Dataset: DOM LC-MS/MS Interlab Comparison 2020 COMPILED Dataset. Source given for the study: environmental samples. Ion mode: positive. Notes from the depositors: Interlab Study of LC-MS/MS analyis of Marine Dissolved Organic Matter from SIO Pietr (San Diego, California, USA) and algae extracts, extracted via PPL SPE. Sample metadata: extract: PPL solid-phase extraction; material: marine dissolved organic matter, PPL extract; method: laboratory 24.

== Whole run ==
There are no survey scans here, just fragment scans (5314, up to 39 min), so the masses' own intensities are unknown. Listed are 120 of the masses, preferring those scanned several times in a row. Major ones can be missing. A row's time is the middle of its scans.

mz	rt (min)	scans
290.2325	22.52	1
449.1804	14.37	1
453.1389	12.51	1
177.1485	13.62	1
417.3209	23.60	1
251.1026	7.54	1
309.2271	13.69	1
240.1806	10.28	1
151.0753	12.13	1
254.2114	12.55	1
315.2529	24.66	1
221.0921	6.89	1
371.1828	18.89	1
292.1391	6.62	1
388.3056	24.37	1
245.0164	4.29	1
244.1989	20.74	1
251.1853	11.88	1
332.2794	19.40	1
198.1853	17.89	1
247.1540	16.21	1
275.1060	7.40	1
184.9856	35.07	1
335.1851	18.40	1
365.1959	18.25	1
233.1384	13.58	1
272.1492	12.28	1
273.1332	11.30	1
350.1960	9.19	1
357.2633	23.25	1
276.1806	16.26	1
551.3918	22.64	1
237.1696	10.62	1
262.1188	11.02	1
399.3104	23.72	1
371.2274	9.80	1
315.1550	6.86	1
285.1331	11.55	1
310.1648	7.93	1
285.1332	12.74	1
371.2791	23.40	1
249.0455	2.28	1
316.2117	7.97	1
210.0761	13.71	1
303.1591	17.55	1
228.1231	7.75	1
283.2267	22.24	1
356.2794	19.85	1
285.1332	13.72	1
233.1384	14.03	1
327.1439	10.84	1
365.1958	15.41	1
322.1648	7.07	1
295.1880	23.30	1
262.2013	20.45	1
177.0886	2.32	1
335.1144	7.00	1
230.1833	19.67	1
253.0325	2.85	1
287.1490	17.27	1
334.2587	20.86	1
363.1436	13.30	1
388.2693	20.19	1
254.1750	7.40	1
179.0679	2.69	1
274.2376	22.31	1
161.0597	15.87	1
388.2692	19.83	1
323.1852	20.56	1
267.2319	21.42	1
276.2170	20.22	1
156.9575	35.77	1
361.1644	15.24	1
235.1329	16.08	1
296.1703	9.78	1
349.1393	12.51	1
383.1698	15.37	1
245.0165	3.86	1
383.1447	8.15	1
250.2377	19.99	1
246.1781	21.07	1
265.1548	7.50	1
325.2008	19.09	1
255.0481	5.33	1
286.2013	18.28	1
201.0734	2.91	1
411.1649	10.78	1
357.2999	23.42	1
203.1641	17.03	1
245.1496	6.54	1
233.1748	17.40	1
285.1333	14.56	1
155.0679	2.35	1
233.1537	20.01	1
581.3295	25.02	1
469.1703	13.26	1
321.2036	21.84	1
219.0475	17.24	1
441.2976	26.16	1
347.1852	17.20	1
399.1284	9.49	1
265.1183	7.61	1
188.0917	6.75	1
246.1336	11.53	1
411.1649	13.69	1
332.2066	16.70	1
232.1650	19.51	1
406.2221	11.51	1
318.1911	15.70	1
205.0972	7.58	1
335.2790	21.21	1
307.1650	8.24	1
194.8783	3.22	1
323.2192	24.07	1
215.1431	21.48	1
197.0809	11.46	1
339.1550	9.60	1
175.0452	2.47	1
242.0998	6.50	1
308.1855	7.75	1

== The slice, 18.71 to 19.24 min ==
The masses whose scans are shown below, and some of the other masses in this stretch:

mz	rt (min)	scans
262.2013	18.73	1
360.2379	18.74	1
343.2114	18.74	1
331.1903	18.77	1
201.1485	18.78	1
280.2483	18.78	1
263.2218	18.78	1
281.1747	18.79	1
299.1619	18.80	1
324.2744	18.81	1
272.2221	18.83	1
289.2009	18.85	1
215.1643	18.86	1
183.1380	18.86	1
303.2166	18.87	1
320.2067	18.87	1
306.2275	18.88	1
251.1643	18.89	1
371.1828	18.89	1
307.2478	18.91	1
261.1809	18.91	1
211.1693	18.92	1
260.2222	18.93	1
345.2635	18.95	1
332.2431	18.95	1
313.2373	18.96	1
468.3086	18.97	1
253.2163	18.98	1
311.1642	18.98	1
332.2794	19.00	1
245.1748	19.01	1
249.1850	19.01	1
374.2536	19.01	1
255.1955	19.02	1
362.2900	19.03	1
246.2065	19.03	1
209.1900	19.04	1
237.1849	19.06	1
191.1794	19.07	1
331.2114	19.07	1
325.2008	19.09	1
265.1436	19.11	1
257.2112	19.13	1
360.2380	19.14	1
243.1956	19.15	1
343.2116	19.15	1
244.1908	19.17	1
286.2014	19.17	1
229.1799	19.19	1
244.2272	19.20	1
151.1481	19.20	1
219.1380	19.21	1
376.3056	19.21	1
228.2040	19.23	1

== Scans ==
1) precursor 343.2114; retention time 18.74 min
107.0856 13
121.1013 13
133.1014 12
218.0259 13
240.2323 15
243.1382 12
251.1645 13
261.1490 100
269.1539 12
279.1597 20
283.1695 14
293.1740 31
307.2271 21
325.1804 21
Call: C18H31O6+; most likely C18H30O6 as [M+H]+. No structure assigned.
Assigned peaks: 107.0856 C8H11+; 121.1013 C9H13+; 133.1014 C10H13+; 243.1382 C16H19O2+; 251.1645 C15H23O3+ (loss of C3H8O3); 261.1490 C16H21O3+; 279.1597 C16H23O4+; 293.1740 C17H25O4+

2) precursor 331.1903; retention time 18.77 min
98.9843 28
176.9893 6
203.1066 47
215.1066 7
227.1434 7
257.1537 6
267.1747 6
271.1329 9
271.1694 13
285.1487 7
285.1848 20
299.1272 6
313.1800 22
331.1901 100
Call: Composition C20H27O4+; not identified further.
Assigned peaks: 203.1066 C13H15O2+; 215.1066 C14H15O2+; 227.1434 C16H19O+; 257.1537 C17H21O2+ (loss of C3H6O2); 267.1747 C19H23O+ (loss of CH2O2 + H2O); 271.1329 C17H19O3+ (loss of C3H8O); 271.1694 C18H23O2+ (loss of C2H4O2); 285.1487 C18H21O3+ (loss of C2H6O); 285.1848 C19H25O2+ (loss of CH2O2); 313.1800 C20H25O3+ (loss of H2O); 331.1901 C20H27O4+ (precursor)

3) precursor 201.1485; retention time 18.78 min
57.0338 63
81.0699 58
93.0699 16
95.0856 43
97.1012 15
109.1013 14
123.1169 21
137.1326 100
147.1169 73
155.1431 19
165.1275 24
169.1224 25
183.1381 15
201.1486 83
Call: Level 3: related to FA 12:2;O2, with -CO (-27.9949 Da). 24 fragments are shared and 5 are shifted. Ion C11H21O3+, neutral C11H20O3. The link is tentative.
Assigned peaks: 57.0338 C3H5O+; 81.0699 C6H9+; 93.0699 C7H9+; 95.0856 C7H11+; 109.1013 C8H13+ (loss of C3H8O3); 123.1169 C9H15+ (loss of C2H6O3); 137.1326 C10H17+ (loss of CH2O2 + H2O); 147.1169 C11H15+ (loss of 3 H2O); 155.1431 C10H19O+ (loss of CH2O2); 165.1275 C11H17O+ (loss of 2 H2O); 183.1381 C11H19O2+ (loss of H2O); 201.1486 C11H21O3+ (precursor)

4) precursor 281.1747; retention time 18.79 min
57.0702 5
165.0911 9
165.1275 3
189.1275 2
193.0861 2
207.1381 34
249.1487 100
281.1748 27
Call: Composition C16H25O4+; not identified further.
Assigned peaks: 57.0702 C4H9+; 165.0911 C10H13O2+; 207.1381 C13H19O2+ (loss of C3H6O2); 249.1487 C15H21O3+ (loss of CH4O); 281.1748 C16H25O4+ (precursor)

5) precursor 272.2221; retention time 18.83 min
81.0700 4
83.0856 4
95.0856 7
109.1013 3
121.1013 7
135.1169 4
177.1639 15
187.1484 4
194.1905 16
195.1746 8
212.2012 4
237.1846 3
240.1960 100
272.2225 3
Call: Composition C15H30NO3+; not identified further.
Assigned peaks: 81.0700 C6H9+; 95.0856 C7H11+; 121.1013 C9H13+; 135.1169 C10H15+; 177.1639 C13H21+; 187.1484 C14H19+; 194.1905 C13H24N+ (loss of C2H6O3); 195.1746 C13H23O+ (loss of C2H7NO2); 212.2012 C13H26NO+ (loss of C2H4O2); 240.1960 C14H26NO2+ (loss of CH4O); 272.2225 C15H30NO3+ (precursor)

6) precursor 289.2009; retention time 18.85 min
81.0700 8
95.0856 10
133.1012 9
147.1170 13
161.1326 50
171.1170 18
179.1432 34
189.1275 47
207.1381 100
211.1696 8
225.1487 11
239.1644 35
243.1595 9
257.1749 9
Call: C15H29O5+; most likely C15H28O5 as [M+H]+. No structure assigned.
Assigned peaks: 81.0700 C6H9+; 95.0856 C7H11+; 133.1012 C10H13+; 147.1170 C11H15+; 161.1326 C12H17+; 171.1170 C13H15+; 179.1432 C12H19O+; 189.1275 C13H17O+; 207.1381 C13H19O2+; 211.1696 C13H23O2+ (loss of C2H6O3); 225.1487 C13H21O3+; 239.1644 C14H23O3+; 243.1595 C13H23O4+ (loss of C2H6O); 257.1749 C14H25O4+ (loss of CH4O)

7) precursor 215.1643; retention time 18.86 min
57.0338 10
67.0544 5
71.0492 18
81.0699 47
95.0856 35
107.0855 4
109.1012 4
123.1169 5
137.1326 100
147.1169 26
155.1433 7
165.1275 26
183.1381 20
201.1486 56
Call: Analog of 3-hydroxy-8-undecenoic acid (CCC=CCCCCC(O)CC(=O)O); mass difference +14.0157, +CH2. 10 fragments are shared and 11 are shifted. That gives C12H22O3 ([M+H]+). The formula is firmer than the structure.
Assigned peaks: 67.0544 C5H7+; 71.0492 C4H7O+; 81.0699 C6H9+; 95.0856 C7H11+; 107.0855 C8H11+; 109.1012 C8H13+; 123.1169 C9H15+ (loss of C3H8O3); 137.1326 C10H17+ (loss of C2H6O3); 147.1169 C11H15+; 155.1433 C10H19O+ (loss of C2H4O2); 165.1275 C11H17O+; 183.1381 C11H19O2+ (loss of CH4O); 201.1486 C11H21O3+ (loss of CH2)

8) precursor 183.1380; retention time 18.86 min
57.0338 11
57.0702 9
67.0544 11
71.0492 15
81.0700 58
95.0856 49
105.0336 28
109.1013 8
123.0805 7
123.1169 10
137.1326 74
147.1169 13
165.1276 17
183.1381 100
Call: Composition C11H19O2+; not identified further. Possibly formed in the source.
Assigned peaks: 57.0338 C3H5O+; 57.0702 C4H9+; 67.0544 C5H7+; 71.0492 C4H7O+; 81.0700 C6H9+; 95.0856 C7H11+ (loss of C4H8O2); 109.1013 C8H13+ (loss of C3H6O2); 123.0805 C8H11O+ (loss of C3H8O); 123.1169 C9H15+ (loss of C2H4O2); 137.1326 C10H17+ (loss of CH2O2); 147.1169 C11H15+ (loss of 2 H2O); 165.1276 C11H17O+ (loss of H2O); 183.1381 C11H19O2+ (precursor)

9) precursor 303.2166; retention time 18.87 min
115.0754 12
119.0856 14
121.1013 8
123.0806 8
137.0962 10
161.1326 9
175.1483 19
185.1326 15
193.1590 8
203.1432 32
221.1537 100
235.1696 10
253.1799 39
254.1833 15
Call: C16H31O5+; most likely C16H30O5 as [M+H]+. No structure assigned.
Assigned peaks: 115.0754 C6H11O2+; 119.0856 C9H11+; 121.1013 C9H13+; 123.0806 C8H11O+; 137.0962 C9H13O+; 161.1326 C12H17+; 175.1483 C13H19+; 185.1326 C14H17+; 193.1590 C13H21O+; 203.1432 C14H19O+; 221.1537 C14H21O2+; 235.1696 C15H23O2+; 253.1799 C15H25O3+

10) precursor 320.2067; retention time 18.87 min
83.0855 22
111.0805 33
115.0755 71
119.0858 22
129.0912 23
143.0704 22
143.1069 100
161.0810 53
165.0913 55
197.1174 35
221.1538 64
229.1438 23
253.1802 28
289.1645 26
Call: C15H30NO6+; most likely C15H26O6 as [M+NH4]+. No structure assigned.
Assigned peaks: 83.0855 C6H11+; 111.0805 C7H11O+; 115.0755 C6H11O2+; 119.0858 C9H11+; 129.0912 C7H13O2+; 143.0704 C7H11O3+; 143.1069 C8H15O2+; 161.0810 C7H13O4+; 165.0913 C10H13O2+; 221.1538 C14H21O2+; 229.1438 C12H21O4+ (loss of C3H9NO2); 289.1645 C14H25O6+ (loss of CH5N)

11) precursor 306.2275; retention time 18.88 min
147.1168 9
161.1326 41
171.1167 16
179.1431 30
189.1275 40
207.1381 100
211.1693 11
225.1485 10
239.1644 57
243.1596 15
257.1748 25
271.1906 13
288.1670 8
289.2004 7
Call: Appears at about the same time as scan 6, and the two masses fit one molecule, C15H28O5, as [M+H]+ there and [M+NH4]+ here. That would make the ion C15H32NO5+.
Assigned peaks: 147.1168 C11H15+; 161.1326 C12H17+; 179.1431 C12H19O+; 189.1275 C13H17O+; 207.1381 C13H19O2+; 211.1693 C13H23O2+; 225.1485 C13H21O3+; 239.1644 C14H23O3+; 243.1596 C13H23O4+; 257.1748 C14H25O4+; 271.1906 C15H27O4+ (loss of H2O + NH3); 289.2004 C15H29O5+ (loss of NH3)

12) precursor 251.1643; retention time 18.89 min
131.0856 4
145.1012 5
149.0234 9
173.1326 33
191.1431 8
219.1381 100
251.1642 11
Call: Composition C15H23O3+; not identified further.
Assigned peaks: 131.0856 C10H11+; 145.1012 C11H13+; 173.1326 C13H17+ (loss of C2H6O3); 191.1431 C13H19O+ (loss of C2H4O2); 219.1381 C14H19O2+ (loss of CH4O); 251.1642 C15H23O3+ (precursor)

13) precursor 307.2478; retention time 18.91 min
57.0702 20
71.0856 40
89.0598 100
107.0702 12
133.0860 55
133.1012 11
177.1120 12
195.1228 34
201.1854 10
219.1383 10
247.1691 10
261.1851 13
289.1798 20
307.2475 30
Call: C16H35O5+; most likely C16H34O5 as [M+H]+. No structure assigned. Class: Organooxygen compounds.
Assigned peaks: 57.0702 C4H9+; 71.0856 C5H11+; 89.0598 C4H9O2+; 107.0702 C4H11O3+; 133.0860 C6H13O3+; 133.1012 C10H13+; 177.1120 C8H17O4+; 195.1228 C8H19O5+; 201.1854 C12H25O2+; 307.2475 C16H35O5+ (precursor)
Structure candidates for C16H34O5 [M+H]+, most likely first: 0.18 CCCCCCCCOCCOCCOCCOCCO; 0.82 not listed

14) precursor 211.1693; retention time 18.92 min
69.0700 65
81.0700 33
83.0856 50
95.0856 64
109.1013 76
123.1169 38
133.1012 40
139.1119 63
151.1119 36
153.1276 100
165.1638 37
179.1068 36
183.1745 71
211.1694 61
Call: Composition C13H23O2+; not identified further.
Assigned peaks: 69.0700 C5H9+; 81.0700 C6H9+; 83.0856 C6H11+; 95.0856 C7H11+; 109.1013 C8H13+; 123.1169 C9H15+ (loss of C4H8O2); 133.1012 C10H13+; 139.1119 C9H15O+ (loss of C4H8O); 151.1119 C10H15O+ (loss of C3H8O); 153.1276 C10H17O+ (loss of C3H6O); 165.1638 C12H21+ (loss of CH2O2); 183.1745 C12H23O+ (loss of CO); 211.1694 C13H23O2+ (precursor)

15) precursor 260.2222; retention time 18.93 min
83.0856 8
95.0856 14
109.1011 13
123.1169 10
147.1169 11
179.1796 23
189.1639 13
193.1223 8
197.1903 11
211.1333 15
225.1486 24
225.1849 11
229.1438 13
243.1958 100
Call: C14H30NO3+; most likely C14H26O3 as [M+NH4]+. No structure assigned.
Assigned peaks: 83.0856 C6H11+; 95.0856 C7H11+; 109.1011 C8H13+; 123.1169 C9H15+; 147.1169 C11H15+; 179.1796 C13H23+; 189.1639 C14H21+; 197.1903 C13H25O+ (loss of CH5NO2); 225.1849 C14H25O2+ (loss of H2O + NH3); 243.1958 C14H27O3+ (loss of NH3)

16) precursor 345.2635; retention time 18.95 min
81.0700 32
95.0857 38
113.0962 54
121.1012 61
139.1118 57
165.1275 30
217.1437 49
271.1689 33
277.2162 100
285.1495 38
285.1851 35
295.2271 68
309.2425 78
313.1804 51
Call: C19H37O5+; most likely C19H36O5 as [M+H]+. No structure assigned.
Assigned peaks: 81.0700 C6H9+; 95.0857 C7H11+; 113.0962 C7H13O+; 121.1012 C9H13+; 139.1118 C9H15O+; 165.1275 C11H17O+; 217.1437 C11H21O4+; 277.2162 C18H29O2+; 295.2271 C18H31O3+; 309.2425 C19H33O3+ (loss of 2 H2O)

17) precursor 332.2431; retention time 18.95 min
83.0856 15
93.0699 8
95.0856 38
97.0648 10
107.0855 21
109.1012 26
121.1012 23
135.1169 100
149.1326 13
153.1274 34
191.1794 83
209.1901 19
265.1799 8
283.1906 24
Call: Composition C17H34NO5+; not identified further.
Assigned peaks: 83.0856 C6H11+; 93.0699 C7H9+; 95.0856 C7H11+; 97.0648 C6H9O+; 107.0855 C8H11+; 109.1012 C8H13+; 121.1012 C9H13+; 135.1169 C10H15+; 149.1326 C11H17+; 153.1274 C10H17O+; 191.1794 C14H23+; 209.1901 C14H25O+; 265.1799 C16H25O3+; 283.1906 C16H27O4+

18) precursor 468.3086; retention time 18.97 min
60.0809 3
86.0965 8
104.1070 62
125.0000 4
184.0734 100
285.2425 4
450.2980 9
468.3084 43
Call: Lipid: LPC 14:0 (C22H46NO7P, [M+H]+). The spectrum gives chain length, not branching or attachment site.
Assigned peaks: 86.0965 C5H12N+; 104.1070 C5H14NO+; 125.0000 C2H6O4P+; 184.0734 C5H15NO4P+; 450.2980 C22H45NO6P+ (loss of H2O); 468.3084 C22H47NO7P+ (precursor)

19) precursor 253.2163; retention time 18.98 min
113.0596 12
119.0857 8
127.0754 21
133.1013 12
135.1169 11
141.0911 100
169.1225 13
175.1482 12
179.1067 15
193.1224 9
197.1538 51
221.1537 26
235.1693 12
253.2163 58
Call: Composition C16H29O2+; not identified further.
Assigned peaks: 113.0596 C6H9O2+; 119.0857 C9H11+; 127.0754 C7H11O2+; 133.1013 C10H13+; 135.1169 C10H15+; 141.0911 C8H13O2+; 169.1225 C10H17O2+ (loss of C6H12); 175.1482 C13H19+; 197.1538 C12H21O2+ (loss of C4H8); 253.2163 C16H29O2+ (precursor)

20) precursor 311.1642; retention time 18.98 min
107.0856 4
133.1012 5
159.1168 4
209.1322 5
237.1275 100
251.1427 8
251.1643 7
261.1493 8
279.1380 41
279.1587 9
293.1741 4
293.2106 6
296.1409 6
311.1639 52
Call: Composition C20H23O3+; not identified further.
Assigned peaks: 107.0856 C8H11+; 133.1012 C10H13+; 159.1168 C12H15+; 209.1322 C16H17+; 237.1275 C17H17O+ (loss of C3H6O2); 251.1427 C18H19O+ (loss of C2H4O2); 261.1493 C16H21O3+ (loss of C4H2); 279.1380 C19H19O2+ (loss of CH4O); 311.1639 C20H23O3+ (precursor)

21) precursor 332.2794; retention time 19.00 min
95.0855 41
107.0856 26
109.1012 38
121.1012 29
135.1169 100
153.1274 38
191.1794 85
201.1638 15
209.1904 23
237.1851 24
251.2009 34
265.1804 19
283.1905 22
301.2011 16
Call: C18H38NO4+; most likely C18H34O4 as [M+NH4]+. No structure assigned.
Assigned peaks: 95.0855 C7H11+; 107.0856 C8H11+; 109.1012 C8H13+; 121.1012 C9H13+; 135.1169 C10H15+; 153.1274 C10H17O+; 201.1638 C15H21+; 237.1851 C15H25O2+; 251.2009 C16H27O2+

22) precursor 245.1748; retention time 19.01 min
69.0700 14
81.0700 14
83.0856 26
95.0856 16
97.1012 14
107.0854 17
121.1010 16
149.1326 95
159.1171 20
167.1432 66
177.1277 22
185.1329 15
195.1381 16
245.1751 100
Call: C13H25O4+; most likely C13H24O4 as [M+H]+. No structure assigned.
Assigned peaks: 69.0700 C5H9+; 81.0700 C6H9+; 83.0856 C6H11+; 95.0856 C7H11+; 97.1012 C7H13+; 107.0854 C8H11+; 121.1010 C9H13+; 149.1326 C11H17+; 159.1171 C12H15+; 167.1432 C11H19O+ (loss of C2H6O3); 177.1277 C12H17O+; 195.1381 C12H19O2+; 245.1751 C13H25O4+ (precursor)
Structure candidates for C13H24O4 [M+H]+, most likely first: 0.08 12-methoxy-12-oxododecanoic acid, COC(=O)CCCCCCCCCCC(=O)O; 0.03 Brassylic acid, O=C(O)CCCCCCCCCCCC(=O)O; 0.89 not listed

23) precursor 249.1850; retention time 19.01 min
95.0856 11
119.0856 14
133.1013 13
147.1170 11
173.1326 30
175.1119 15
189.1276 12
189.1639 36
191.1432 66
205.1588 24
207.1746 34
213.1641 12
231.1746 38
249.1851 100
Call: Composition C16H25O2+; not identified further.
Assigned peaks: 95.0856 C7H11+; 119.0856 C9H11+; 133.1013 C10H13+; 147.1170 C11H15+; 173.1326 C13H17+ (loss of C3H8O2); 175.1119 C12H15O+ (loss of C4H10O); 189.1276 C13H17O+ (loss of C3H8O); 189.1639 C14H21+ (loss of C2H4O2); 191.1432 C13H19O+ (loss of C3H6O); 205.1588 C14H21O+ (loss of C2H4O); 207.1746 C14H23O+ (loss of C2H2O); 213.1641 C16H21+ (loss of 2 H2O); 231.1746 C16H23O+ (loss of H2O); 249.1851 C16H25O2+ (precursor)

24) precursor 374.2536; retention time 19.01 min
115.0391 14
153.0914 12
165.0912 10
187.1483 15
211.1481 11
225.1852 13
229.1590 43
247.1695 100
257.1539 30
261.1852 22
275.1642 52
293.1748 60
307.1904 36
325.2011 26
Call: C19H36NO6+; most likely C19H32O6 as [M+NH4]+. No structure assigned.
Assigned peaks: 115.0391 C5H7O3+; 153.0914 C9H13O2+; 165.0912 C10H13O2+; 187.1483 C14H19+; 211.1481 C16H19+; 225.1852 C14H25O2+; 229.1590 C16H21O+; 247.1695 C16H23O2+; 257.1539 C17H21O2+; 261.1852 C17H25O2+; 275.1642 C17H23O3+; 293.1748 C17H25O4+; 307.1904 C18H27O4+; 325.2011 C18H29O5+

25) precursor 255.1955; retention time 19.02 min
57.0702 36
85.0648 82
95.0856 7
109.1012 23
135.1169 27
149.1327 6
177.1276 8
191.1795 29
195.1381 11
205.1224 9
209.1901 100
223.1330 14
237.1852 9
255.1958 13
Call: Composition C15H27O3+; not identified further.
Assigned peaks: 57.0702 C4H9+; 85.0648 C5H9O+; 95.0856 C7H11+; 109.1012 C8H13+; 135.1169 C10H15+; 149.1327 C11H17+; 177.1276 C12H17O+; 191.1795 C14H23+ (loss of CH2O2 + H2O); 195.1381 C12H19O2+ (loss of C3H8O); 209.1901 C14H25O+ (loss of CH2O2); 237.1852 C15H25O2+ (loss of H2O); 255.1958 C15H27O3+ (precursor)

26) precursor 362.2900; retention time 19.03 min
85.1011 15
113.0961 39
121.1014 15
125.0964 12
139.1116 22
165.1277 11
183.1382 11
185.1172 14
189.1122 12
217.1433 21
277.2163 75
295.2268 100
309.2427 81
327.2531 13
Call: Comes out with scan 16, and the two masses fit one molecule, C19H36O5, as [M+H]+ there and [M+NH4]+ here. Tentatively the lipid FA 18:1;O3 methyl ester (C19H36O5, [M+NH4]+).
Assigned peaks: 85.1011 C6H13+; 113.0961 C7H13O+; 121.1014 C9H13+; 125.0964 C8H13O+; 139.1116 C9H15O+; 165.1277 C11H17O+; 183.1382 C11H19O2+; 185.1172 C10H17O3+; 189.1122 C9H17O4+; 217.1433 C11H21O4+; 277.2163 C18H29O2+; 295.2268 C18H31O3+; 309.2427 C19H33O3+ (loss of 2 H2O + NH3); 327.2531 C19H35O4+ (loss of H2O + NH3)

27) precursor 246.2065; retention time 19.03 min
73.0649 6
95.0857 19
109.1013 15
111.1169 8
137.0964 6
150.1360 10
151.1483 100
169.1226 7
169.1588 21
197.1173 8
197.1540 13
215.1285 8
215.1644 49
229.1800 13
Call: Composition C13H28NO3+; not identified further.
Assigned peaks: 73.0649 C4H9O+; 95.0857 C7H11+; 109.1013 C8H13+; 111.1169 C8H15+; 151.1483 C11H19+; 169.1226 C10H17O2+; 169.1588 C11H21O+ (loss of C2H7NO2); 197.1540 C12H21O2+; 215.1644 C12H23O3+ (loss of CH5N); 229.1800 C13H25O3+ (loss of NH3)

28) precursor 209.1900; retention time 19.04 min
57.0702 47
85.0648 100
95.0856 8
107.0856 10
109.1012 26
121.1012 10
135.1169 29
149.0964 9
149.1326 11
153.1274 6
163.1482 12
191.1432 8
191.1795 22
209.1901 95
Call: Composition C14H25O+; not identified further.
Assigned peaks: 57.0702 C4H9+; 85.0648 C5H9O+; 95.0856 C7H11+; 107.0856 C8H11+; 109.1012 C8H13+; 121.1012 C9H13+ (loss of C5H12O); 135.1169 C10H15+ (loss of C4H10O); 149.1326 C11H17+ (loss of C3H8O); 153.1274 C10H17O+ (loss of C4H8); 163.1482 C12H19+ (loss of C2H6O); 191.1795 C14H23+ (loss of H2O); 209.1901 C14H25O+ (precursor)

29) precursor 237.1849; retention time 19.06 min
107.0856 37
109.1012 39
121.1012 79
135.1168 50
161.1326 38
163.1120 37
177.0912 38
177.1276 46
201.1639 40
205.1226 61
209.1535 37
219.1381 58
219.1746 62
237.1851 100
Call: Composition C15H25O2+; not identified further.
Assigned peaks: 107.0856 C8H11+; 109.1012 C8H13+; 121.1012 C9H13+; 135.1168 C10H15+; 161.1326 C12H17+ (loss of C3H8O2); 163.1120 C11H15O+ (loss of C4H10O); 177.1276 C12H17O+ (loss of C3H8O); 201.1639 C15H21+ (loss of 2 H2O); 209.1535 C13H21O2+ (loss of C2H4); 219.1746 C15H23O+ (loss of H2O); 237.1851 C15H25O2+ (precursor)

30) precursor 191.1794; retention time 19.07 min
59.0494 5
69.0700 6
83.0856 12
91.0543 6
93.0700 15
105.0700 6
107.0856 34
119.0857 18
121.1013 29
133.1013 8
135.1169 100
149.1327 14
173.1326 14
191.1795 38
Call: Composition C14H23+; not identified further.
Assigned peaks: 69.0700 C5H9+; 83.0856 C6H11+; 91.0543 C7H7+; 93.0700 C7H9+ (loss of C7H14); 105.0700 C8H9+ (loss of C6H14); 107.0856 C8H11+ (loss of C6H12); 119.0857 C9H11+ (loss of C5H12); 121.1013 C9H13+ (loss of C5H10); 133.1013 C10H13+ (loss of C4H10); 135.1169 C10H15+ (loss of C4H8); 149.1327 C11H17+ (loss of C3H6); 191.1795 C14H23+ (precursor)

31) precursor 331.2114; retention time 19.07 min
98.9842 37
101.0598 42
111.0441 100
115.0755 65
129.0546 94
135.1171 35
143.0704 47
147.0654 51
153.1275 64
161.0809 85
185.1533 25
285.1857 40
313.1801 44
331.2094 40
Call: C17H31O6+; most likely C17H30O6 as [M+H]+. No structure assigned. Class: Fatty Acyls.
Assigned peaks: 101.0598 C5H9O2+; 111.0441 C6H7O2+; 115.0755 C6H11O2+; 129.0546 C6H9O3+; 135.1171 C10H15+; 143.0704 C7H11O3+; 147.0654 C6H11O4+; 153.1275 C10H17O+; 161.0809 C7H13O4+; 185.1533 C11H21O2+; 331.2094 C17H31O6+ (precursor)

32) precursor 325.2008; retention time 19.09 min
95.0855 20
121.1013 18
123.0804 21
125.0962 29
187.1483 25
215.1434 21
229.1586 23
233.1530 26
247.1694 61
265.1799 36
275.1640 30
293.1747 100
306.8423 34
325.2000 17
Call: Composition C18H29O5+; not identified further.
Assigned peaks: 95.0855 C7H11+; 121.1013 C9H13+; 123.0804 C8H11O+; 125.0962 C8H13O+; 187.1483 C14H19+; 215.1434 C15H19O+; 229.1586 C16H21O+; 233.1530 C15H21O2+ (loss of C3H8O3); 247.1694 C16H23O2+ (loss of C2H6O3); 265.1799 C16H25O3+ (loss of C2H4O2); 275.1640 C17H23O3+; 293.1747 C17H25O4+ (loss of CH4O); 325.2000 C18H29O5+ (precursor)

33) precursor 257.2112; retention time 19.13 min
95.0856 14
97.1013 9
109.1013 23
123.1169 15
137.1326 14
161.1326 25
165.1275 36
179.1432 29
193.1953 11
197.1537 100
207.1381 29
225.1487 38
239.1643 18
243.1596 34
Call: C15H29O3+; most likely C15H28O3 as [M+H]+. No structure assigned.
Assigned peaks: 95.0856 C7H11+; 97.1013 C7H13+; 109.1013 C8H13+; 123.1169 C9H15+; 137.1326 C10H17+; 161.1326 C12H17+; 179.1432 C12H19O+; 193.1953 C14H25+ (loss of CH2O2 + H2O); 197.1537 C12H21O2+ (loss of C3H8O)

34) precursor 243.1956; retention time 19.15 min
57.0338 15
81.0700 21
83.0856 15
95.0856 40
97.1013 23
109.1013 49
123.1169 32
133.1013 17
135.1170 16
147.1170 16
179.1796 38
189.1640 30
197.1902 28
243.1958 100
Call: C14H27O3+; most likely C14H26O3 as [M+H]+. No structure assigned.
Assigned peaks: 57.0338 C3H5O+; 81.0700 C6H9+; 83.0856 C6H11+; 95.0856 C7H11+; 97.1013 C7H13+; 109.1013 C8H13+; 123.1169 C9H15+; 133.1013 C10H13+; 147.1170 C11H15+; 179.1796 C13H23+ (loss of CH2O2 + H2O); 189.1640 C14H21+ (loss of 3 H2O); 197.1902 C13H25O+ (loss of CH2O2); 243.1958 C14H27O3+ (precursor)

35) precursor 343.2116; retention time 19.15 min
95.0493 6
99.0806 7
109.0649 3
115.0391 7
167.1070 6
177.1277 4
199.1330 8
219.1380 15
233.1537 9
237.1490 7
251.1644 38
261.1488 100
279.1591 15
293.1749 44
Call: C18H31O6+; most likely C18H30O6 as [M+H]+. No structure assigned.
Assigned peaks: 95.0493 C6H7O+; 99.0806 C6H11O+; 115.0391 C5H7O3+; 167.1070 C10H15O2+; 199.1330 C11H19O3+; 233.1537 C15H21O2+; 237.1490 C14H21O3+; 251.1644 C15H23O3+ (loss of C3H8O3); 261.1488 C16H21O3+; 279.1591 C16H23O4+; 293.1749 C17H25O4+

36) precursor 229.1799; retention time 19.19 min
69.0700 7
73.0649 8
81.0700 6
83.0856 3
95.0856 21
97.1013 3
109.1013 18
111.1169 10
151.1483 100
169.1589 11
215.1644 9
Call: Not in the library, but it fragments like 3-hydroxy-8-undecenoic acid (CCC=CCCCCC(O)CC(=O)O) offset by +28.0313 = +C2H4. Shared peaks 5, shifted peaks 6. Likely C13H24O3, observed as [M+H]+. The formula is firmer than the structure.
Assigned peaks: 69.0700 C5H9+; 81.0700 C6H9+; 83.0856 C6H11+; 95.0856 C7H11+; 97.1013 C7H13+; 109.1013 C8H13+; 111.1169 C8H15+; 151.1483 C11H19+ (loss of C2H6O3); 169.1589 C11H21O+ (loss of C2H4O2)

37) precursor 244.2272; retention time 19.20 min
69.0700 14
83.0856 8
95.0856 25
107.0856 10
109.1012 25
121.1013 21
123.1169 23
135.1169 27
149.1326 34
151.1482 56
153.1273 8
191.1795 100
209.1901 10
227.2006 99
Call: Composition C14H30NO2+; not identified further.
Assigned peaks: 69.0700 C5H9+; 83.0856 C6H11+; 95.0856 C7H11+; 107.0856 C8H11+; 109.1012 C8H13+; 121.1013 C9H13+; 123.1169 C9H15+; 149.1326 C11H17+; 151.1482 C11H19+; 191.1795 C14H23+ (loss of 2 H2O + NH3); 209.1901 C14H25O+ (loss of H2O + NH3); 227.2006 C14H27O2+ (loss of NH3)

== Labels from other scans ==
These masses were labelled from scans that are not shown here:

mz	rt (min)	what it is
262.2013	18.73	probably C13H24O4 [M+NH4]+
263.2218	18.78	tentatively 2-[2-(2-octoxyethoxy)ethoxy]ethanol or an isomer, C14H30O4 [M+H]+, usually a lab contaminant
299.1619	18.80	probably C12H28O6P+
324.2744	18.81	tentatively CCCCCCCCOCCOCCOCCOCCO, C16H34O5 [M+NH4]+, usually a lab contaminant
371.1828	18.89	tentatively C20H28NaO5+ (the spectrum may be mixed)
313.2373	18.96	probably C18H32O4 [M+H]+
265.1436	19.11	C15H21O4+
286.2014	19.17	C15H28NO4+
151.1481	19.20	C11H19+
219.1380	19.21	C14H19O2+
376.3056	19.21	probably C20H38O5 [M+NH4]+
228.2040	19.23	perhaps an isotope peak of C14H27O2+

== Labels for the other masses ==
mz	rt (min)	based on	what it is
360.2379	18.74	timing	probably [M+NH4]+ of the molecule that gives 343.2114 (C18H30O6)
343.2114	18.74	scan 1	probably C18H30O6 [M+H]+
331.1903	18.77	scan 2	C20H27O4+
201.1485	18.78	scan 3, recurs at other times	C11H21O3+ (perhaps background, or a peak's tail)
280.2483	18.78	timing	probably [M+NH4]+ of the molecule that gives 263.2218 (tentatively 2-[2-(2-octoxyethoxy)ethoxy]ethanol or an isomer), usually a lab contaminant
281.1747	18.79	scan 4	C16H25O4+
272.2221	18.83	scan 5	C15H30NO3+
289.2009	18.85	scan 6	probably C15H28O5 [M+H]+
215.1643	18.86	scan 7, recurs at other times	probably C12H22O3 [M+H]+ (perhaps background, or a peak's tail)
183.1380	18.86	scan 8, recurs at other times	C11H19O2+ (perhaps background, or a peak's tail)
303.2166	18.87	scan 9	probably C16H30O5 [M+H]+
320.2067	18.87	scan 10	probably C15H26O6 [M+NH4]+
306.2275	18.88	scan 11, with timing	probably [M+NH4]+ of the molecule that gives 289.2009 (C15H28O5)
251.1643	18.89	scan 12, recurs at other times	C15H23O3+ (perhaps background, or a peak's tail)
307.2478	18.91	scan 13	probably C16H34O5 [M+H]+
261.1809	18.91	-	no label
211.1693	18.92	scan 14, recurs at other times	C13H23O2+ (perhaps background, or a peak's tail)
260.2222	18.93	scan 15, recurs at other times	probably C14H26O3 [M+NH4]+ (perhaps background, or a peak's tail)
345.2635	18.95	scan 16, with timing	probably [M+H]+ of the molecule that gives 362.2900 (tentatively FA 18:1;O3 methyl ester)
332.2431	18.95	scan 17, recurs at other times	C17H34NO5+ (perhaps background, or a peak's tail)
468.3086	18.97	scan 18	LPC 14:0, C22H46NO7P [M+H]+
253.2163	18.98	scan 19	C16H29O2+
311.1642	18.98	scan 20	C20H23O3+
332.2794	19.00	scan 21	probably C18H34O4 [M+NH4]+
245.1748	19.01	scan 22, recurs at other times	probably C13H24O4 [M+H]+ (perhaps background, or a peak's tail)
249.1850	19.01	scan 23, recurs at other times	C16H25O2+ (perhaps background, or a peak's tail)
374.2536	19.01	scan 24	probably C19H32O6 [M+NH4]+
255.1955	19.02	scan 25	C15H27O3+
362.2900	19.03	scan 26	tentatively FA 18:1;O3 methyl ester, C19H36O5 [M+NH4]+
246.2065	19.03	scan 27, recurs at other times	C13H28NO3+ (perhaps background, or a peak's tail)
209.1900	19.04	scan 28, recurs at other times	C14H25O+ (perhaps background, or a peak's tail)
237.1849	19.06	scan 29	C15H25O2+
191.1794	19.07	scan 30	C14H23+
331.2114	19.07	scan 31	probably C17H30O6 [M+H]+
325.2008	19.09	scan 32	C18H29O5+
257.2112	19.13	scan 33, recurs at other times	probably C15H28O3 [M+H]+ (perhaps background, or a peak's tail)
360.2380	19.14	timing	probably [M+NH4]+ of the molecule that gives 343.2116 (C18H30O6)
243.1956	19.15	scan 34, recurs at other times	probably C14H26O3 [M+H]+ (perhaps background, or a peak's tail)
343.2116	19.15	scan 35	probably C18H30O6 [M+H]+
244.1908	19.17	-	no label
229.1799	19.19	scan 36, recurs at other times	probably C13H24O3 [M+H]+ (perhaps background, or a peak's tail)
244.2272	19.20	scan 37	C14H30NO2+

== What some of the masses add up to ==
- At 18.74 min, 2 masses probably come from one molecule, C18H30O6: 343.2114 [M+H]+ and 360.2379 [M+NH4]+.
- At 18.78 min, 2 masses probably come from one molecule, tentatively 2-[2-(2-octoxyethoxy)ethoxy]ethanol or an isomer (C14H30O4), usually a lab contaminant: 263.2218 [M+H]+ and 280.2483 [M+NH4]+.
- At 18.85 min, 2 masses probably come from one molecule, C15H28O5: 289.2009 [M+H]+ and 306.2275 [M+NH4]+.
- At 19.03 min, 2 masses probably come from one molecule, tentatively FA 18:1;O3 methyl ester (C19H36O5): 362.2900 [M+NH4]+ and 345.2635 [M+H]+.
- At 19.15 min, 2 masses probably come from one molecule, C18H30O6: 343.2116 [M+H]+ and 360.2380 [M+NH4]+.